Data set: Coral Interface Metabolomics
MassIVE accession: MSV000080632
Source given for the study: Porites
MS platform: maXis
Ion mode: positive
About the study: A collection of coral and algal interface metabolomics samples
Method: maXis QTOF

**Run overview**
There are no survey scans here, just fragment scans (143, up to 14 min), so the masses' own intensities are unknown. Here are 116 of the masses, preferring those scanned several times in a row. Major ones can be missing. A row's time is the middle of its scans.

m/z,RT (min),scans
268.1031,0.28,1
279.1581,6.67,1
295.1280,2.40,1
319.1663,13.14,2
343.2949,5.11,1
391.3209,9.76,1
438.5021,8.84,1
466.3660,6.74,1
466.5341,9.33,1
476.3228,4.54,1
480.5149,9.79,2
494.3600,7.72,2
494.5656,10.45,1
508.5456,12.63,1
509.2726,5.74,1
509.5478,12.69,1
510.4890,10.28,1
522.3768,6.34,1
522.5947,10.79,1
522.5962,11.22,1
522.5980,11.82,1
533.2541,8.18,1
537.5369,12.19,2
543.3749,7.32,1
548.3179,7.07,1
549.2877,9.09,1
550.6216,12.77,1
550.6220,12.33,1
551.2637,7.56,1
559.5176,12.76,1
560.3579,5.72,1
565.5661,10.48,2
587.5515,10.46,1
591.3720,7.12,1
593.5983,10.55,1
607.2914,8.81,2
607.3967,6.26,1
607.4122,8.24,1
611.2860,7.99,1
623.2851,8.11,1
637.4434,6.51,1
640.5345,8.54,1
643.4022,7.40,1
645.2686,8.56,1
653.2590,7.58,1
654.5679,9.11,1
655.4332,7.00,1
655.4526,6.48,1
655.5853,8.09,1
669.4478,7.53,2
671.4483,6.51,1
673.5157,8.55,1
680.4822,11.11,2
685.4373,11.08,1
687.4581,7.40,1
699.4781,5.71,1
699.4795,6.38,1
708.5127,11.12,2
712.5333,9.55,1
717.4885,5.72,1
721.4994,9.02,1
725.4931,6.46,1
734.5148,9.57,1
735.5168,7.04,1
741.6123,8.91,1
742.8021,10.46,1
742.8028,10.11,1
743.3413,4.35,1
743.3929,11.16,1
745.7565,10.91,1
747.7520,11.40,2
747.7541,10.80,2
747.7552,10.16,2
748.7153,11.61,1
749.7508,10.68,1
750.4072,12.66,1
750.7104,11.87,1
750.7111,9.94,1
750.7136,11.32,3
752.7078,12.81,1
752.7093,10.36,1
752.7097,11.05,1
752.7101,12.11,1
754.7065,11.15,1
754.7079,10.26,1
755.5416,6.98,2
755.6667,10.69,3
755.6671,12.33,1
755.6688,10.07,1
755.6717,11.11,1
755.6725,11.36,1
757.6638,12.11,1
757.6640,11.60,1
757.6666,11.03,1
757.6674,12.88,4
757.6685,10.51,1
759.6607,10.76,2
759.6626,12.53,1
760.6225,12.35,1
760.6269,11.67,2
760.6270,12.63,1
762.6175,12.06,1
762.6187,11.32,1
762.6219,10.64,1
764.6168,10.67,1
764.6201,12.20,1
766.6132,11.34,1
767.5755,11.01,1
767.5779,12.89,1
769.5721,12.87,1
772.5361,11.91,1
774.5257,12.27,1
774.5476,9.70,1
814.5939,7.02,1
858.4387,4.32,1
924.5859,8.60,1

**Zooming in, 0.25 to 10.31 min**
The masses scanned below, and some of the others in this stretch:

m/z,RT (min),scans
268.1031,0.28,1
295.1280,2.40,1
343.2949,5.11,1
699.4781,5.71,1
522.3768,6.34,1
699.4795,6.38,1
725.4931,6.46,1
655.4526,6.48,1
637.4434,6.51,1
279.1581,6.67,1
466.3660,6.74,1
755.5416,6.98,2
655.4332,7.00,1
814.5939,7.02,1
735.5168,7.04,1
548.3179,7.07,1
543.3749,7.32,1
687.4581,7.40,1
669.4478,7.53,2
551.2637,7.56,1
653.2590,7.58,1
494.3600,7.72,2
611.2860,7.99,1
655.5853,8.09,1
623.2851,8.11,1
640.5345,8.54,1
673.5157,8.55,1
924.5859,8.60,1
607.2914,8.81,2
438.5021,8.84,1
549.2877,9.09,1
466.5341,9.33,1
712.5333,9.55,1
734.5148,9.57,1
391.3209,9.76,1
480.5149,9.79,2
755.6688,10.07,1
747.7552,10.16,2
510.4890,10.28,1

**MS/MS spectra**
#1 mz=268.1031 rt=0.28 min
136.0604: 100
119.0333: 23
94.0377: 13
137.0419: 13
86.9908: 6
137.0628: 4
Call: Likely Adenosine, Nc1ncnc2c1ncn2C1OC(CO)C(O)C1O (C10H13N5O4, [M+H]+). Likely class: Purine nucleosides.
Annotated peaks:
- 119.0333 = C4H7O4+
- 136.0604 = C4H10NO4+
Ranked candidates for C10H13N5O4 [M+H]+:
- Adenosine, Nc1ncnc2c1ncn2C1OC(CO)C(O)C1O (0.84)
- none of these (0.16)

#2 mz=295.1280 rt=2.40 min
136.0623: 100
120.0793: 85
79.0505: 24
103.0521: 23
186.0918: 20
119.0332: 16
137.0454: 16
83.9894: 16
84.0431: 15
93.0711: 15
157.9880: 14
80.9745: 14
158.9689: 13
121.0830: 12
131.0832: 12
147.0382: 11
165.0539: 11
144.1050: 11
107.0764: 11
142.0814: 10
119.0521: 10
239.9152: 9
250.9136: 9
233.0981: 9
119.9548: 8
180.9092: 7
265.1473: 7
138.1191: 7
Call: C14H19N2O5+; most likely C14H18N2O5 as [M+H]+. No structure assigned.

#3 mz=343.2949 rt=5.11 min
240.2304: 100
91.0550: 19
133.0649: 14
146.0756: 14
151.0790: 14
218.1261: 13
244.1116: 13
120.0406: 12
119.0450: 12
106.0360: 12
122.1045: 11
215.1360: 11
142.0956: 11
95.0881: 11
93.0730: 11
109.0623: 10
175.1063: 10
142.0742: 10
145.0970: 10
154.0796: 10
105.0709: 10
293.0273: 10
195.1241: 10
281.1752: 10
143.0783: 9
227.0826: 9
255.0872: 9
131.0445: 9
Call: Tentative composition C19H39N2O3+.

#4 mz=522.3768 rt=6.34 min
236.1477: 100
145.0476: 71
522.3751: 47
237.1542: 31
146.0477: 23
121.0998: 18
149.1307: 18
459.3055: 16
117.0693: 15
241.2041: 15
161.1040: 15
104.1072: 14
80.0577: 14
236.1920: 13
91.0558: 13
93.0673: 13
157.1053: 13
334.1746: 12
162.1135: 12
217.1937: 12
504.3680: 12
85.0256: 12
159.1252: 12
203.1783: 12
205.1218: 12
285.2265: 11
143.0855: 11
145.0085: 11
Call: Tentative composition C30H52NO6+. This scan alone may not settle the call.

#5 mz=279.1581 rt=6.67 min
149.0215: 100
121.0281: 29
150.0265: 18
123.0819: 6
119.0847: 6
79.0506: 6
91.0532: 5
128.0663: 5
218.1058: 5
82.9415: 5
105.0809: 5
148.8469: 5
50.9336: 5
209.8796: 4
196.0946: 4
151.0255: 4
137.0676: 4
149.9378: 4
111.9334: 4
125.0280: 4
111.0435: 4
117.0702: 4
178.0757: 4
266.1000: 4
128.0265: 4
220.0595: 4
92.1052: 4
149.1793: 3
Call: C16H23O4+; most likely C16H22O4 as [M+H]+. No structure assigned. Some main peaks are unassigned, so the spectrum may be mixed.

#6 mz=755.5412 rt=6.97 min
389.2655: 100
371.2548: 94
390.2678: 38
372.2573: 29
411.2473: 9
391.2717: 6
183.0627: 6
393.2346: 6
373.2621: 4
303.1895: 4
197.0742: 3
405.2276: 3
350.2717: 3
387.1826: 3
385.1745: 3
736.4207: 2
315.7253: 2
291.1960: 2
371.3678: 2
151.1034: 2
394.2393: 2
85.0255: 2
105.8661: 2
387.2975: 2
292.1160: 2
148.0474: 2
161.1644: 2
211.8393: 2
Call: Tentative composition C44H76NaO8+.
Annotated peaks:
- 183.0627 = C7H12NaO4+
- 371.2548 = C22H36NaO3+
- 389.2655 = C22H38NaO4+

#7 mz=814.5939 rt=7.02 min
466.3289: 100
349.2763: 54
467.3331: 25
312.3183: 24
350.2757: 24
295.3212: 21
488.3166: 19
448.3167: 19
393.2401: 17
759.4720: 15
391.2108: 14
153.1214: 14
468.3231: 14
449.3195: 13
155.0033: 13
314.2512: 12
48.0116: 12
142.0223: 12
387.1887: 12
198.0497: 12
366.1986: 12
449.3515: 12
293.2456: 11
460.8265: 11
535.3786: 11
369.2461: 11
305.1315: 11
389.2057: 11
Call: No formula scored well. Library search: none.

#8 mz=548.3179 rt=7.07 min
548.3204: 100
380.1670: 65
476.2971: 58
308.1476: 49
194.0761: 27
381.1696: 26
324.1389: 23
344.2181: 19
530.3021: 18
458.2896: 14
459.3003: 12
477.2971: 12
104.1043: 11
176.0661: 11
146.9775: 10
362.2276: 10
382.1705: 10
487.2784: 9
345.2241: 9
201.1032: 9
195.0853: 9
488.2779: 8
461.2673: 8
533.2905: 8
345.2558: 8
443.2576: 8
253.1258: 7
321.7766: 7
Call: C28H47NNaO8+; most likely C28H47NO8 as [M+Na]+. No structure assigned.
Annotated peaks:
- 195.0853 = C7H15O6+
- 308.1476 = C14H23NNaO5+
- 344.2181 = C19H31NNaO3+
- 380.1670 = C17H27NNaO7+
- 459.3003 = C27H41NO5+•
- 476.2971 = C25H43NNaO6+ (C3H4O2 lost)
- 548.3204 = C28H47NNaO8+ precursor
Ranked candidates for C28H47NO8 [M+Na]+:
- Tumonoic Acid B, CCCCCCCC=C(C)C(O)C(C)C(=O)N1CCCC1C(=O)OC(C(=O)OC(C)C(=O)O)C(C)CC (0.37)
- CCCCCCCC=C(C)C(O)C(C)C(=O)N1CCCC1C(=O)OC(C(=O)OC(C)C(=O)OC)C(C)C (in silico) (0.03)
- CCCCCCCCC=C(C)C(O)C(C)C(=O)N1CCCC1C(=O)OC(C(=O)OC(C)C(=O)O)C(C)C (in silico) (0.03)
- none of these (0.57)

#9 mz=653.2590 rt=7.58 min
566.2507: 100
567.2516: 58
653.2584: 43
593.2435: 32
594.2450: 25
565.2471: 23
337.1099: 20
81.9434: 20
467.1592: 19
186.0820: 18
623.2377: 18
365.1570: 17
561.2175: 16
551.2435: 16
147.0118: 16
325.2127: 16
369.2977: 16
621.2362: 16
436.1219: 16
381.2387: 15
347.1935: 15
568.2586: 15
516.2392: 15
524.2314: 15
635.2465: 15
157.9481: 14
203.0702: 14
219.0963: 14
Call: Formula only (level 4): C26H34F2N10O8, [M+H]+.
Annotated peaks:
- 561.2175 = C22H29N10O8+ (C4H6F2 lost)
- 567.2516 = C24H33F2N8O6+ (C2H2N2O2 lost)
- 568.2586 = C24H34F2N8O6+•
- 594.2450 = C24H33FN9O8+ (C2H2FN lost)
- 621.2362 = C25H31F2N10O7+ (CH4O lost)
- 635.2465 = C26H33F2N10O7+ (H2O lost)
- 653.2584 = C26H35F2N10O8+ precursor

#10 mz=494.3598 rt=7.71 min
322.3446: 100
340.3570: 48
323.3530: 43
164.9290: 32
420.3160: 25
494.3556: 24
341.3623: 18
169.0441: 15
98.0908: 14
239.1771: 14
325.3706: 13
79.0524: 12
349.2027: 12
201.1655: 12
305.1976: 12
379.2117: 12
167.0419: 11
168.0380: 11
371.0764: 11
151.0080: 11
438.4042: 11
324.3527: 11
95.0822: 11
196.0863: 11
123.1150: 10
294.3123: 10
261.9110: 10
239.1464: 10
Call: Composition C25H53NO6P+; not identified further.

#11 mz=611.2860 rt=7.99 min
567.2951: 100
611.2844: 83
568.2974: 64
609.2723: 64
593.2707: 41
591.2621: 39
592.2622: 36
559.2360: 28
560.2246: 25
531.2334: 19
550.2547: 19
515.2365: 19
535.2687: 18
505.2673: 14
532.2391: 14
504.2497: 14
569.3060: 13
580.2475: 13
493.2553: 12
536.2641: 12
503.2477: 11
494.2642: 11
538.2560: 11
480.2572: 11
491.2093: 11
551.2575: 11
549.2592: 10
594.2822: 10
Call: C35H39N4O6+; most likely C35H38N4O6 as [M+H]+. No structure assigned.

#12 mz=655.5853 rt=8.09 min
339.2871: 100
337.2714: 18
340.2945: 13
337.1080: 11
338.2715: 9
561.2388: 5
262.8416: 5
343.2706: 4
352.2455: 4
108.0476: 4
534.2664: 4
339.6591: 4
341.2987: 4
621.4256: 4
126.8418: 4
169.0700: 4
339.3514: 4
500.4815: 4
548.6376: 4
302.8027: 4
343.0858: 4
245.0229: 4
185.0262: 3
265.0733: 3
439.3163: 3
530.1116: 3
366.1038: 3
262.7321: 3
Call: Tentative composition C38H80NaO6+. This scan alone may not settle the call.
Annotated peaks:
- 339.2871 = C19H40NaO3+

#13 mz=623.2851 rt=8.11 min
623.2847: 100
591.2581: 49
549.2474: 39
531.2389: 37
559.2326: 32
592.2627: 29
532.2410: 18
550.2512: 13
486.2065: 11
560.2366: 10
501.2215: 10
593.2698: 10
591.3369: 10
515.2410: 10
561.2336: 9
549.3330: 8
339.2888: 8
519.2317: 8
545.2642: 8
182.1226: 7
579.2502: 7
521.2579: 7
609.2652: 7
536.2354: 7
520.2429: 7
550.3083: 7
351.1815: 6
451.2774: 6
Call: Tentative composition C36H39N4O6+. Likely class: Tetrapyrroles and derivatives.
Annotated peaks:
- 486.2065 = C33H28NO3+
- 515.2410 = C32H35O6+
- 520.2429 = C29H34N3O6+
- 521.2579 = C34H35NO4+•
- 531.2389 = C33H31N4O3+ (C3H8O3 lost)
- 545.2642 = C32H37N2O6+ (C4H2N2 lost)
- 549.2474 = C33H33N4O4+ (C3H6O2 lost)
- 559.2326 = C34H31N4O4+
- 579.2502 = C35H35N2O6+ (CH4N2 lost)
- 591.2581 = C35H35N4O5+ (CH4O lost)
- 623.2847 = C36H39N4O6+ precursor
Ranked candidates for C36H38N4O6 [M+H]+:
- COC(=O)CCC1=C(C)C2=NC1=CC1=NC(=CC3=NC(=Cc4[nH]c(c(=C(C)O)c4C)=C2)C(C(C)=O)=C3C)C(C)=C1CCC(=O)OC (0.09)
- C=Cc1c2[nH]c(c1C)C=C1NC(=C3c4[nH]c(c(C)c4C(=O)C3C(=O)OC)C=c3[nH]c(c(C=O)c3CC)=C2)C(CCC(=O)OC)C1C (0.09)
- COC(=O)CCC1=C(C)c2cc3[nH]c(cc4[nH]c(cc5nc(cc1n2)C(CCC(=O)OC)=C5C)c(C1CO1)c4C)c(C1CO1)c3C (0.08)
- COC(=O)CCC1=C(C)c2cc3[nH]c(cc4nc(cc5[nH]c(cc1n2)c(CCC(=O)OC)c5C)C(C1CO1)=C4C)c(C1CO1)c3C (0.06)
- COC(=O)CCc1c(C)c2cc3nc(cc4nc(cc5[nH]c(cc1[nH]2)c(CCC(=O)OC)c5C)C(C1CO1)=C4C)C(C1CO1)=C3C (0.04)
- none of these (0.64)

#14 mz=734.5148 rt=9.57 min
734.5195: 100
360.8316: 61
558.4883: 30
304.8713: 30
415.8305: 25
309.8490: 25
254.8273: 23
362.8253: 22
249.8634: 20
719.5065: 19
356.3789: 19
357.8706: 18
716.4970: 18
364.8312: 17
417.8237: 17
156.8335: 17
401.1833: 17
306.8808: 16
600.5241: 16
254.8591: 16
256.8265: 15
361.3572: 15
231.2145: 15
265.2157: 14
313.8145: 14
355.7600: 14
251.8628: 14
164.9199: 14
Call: Tentative composition C40H73NNaO9+. Another ion of the same compound would help confirm this. Some main peaks are unassigned, so the spectrum may be mixed.

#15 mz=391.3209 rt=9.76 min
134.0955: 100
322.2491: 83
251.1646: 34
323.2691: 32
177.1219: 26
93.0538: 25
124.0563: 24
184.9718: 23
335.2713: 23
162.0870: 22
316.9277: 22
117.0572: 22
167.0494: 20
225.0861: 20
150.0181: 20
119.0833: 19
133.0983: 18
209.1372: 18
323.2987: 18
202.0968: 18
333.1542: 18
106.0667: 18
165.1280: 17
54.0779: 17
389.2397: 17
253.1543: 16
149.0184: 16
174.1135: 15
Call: Fragments with one fitting formula: 165.1280 C11H17O+, 93.0538 C3H9O3+. No formula scored well. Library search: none.

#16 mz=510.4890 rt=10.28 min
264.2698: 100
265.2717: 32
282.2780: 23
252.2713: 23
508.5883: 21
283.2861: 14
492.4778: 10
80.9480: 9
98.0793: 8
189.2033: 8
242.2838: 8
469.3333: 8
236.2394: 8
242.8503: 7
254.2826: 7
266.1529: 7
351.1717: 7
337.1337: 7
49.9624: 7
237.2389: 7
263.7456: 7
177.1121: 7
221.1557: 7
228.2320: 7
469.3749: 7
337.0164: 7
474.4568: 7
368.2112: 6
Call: The fragments point to ceramide: Cer 18:1;O2/14:0, C32H63NO3, [M+H]+.
Annotated peaks:
- 228.2320 = C14H30NO+
- 242.2838 = C16H36N+
- 264.2698 = C18H34N+
- 282.2780 = C18H36NO+
- 492.4778 = C32H62NO2+ (H2O lost)

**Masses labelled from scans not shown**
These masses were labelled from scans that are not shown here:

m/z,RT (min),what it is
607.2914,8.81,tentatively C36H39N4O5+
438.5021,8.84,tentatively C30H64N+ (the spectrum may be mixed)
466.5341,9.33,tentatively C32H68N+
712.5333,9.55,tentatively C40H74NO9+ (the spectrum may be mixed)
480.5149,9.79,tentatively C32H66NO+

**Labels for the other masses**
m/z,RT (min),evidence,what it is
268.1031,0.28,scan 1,"likely Adenosine, C10H13N5O4 [M+H]+"
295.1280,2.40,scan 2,probably C14H18N2O5 [M+H]+
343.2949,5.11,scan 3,tentatively C19H39N2O3+
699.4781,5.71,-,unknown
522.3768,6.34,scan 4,tentatively C30H52NO6+
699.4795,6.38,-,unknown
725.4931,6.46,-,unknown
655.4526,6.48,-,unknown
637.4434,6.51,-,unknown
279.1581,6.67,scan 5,probably C16H22O4 [M+H]+ (the spectrum may be mixed)
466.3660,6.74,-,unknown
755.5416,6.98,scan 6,tentatively C44H76NaO8+
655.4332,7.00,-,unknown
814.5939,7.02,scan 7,unknown
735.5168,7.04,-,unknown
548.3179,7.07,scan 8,probably C28H47NO8 [M+Na]+
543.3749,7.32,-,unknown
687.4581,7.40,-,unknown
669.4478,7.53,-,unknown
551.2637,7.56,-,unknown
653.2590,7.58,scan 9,probably C26H34F2N10O8 [M+H]+
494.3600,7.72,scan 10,probably C25H53NO6P+
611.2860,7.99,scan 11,probably C35H38N4O6 [M+H]+
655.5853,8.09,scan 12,tentatively C38H80NaO6+
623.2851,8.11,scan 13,tentatively C36H39N4O6+
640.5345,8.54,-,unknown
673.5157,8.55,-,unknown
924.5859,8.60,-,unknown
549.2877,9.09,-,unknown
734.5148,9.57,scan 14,tentatively C40H73NNaO9+ (the spectrum may be mixed)
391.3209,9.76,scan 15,unknown
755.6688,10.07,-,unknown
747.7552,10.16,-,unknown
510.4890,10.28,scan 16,"Cer 18:1;O2/14:0, C32H63NO3 [M+H]+"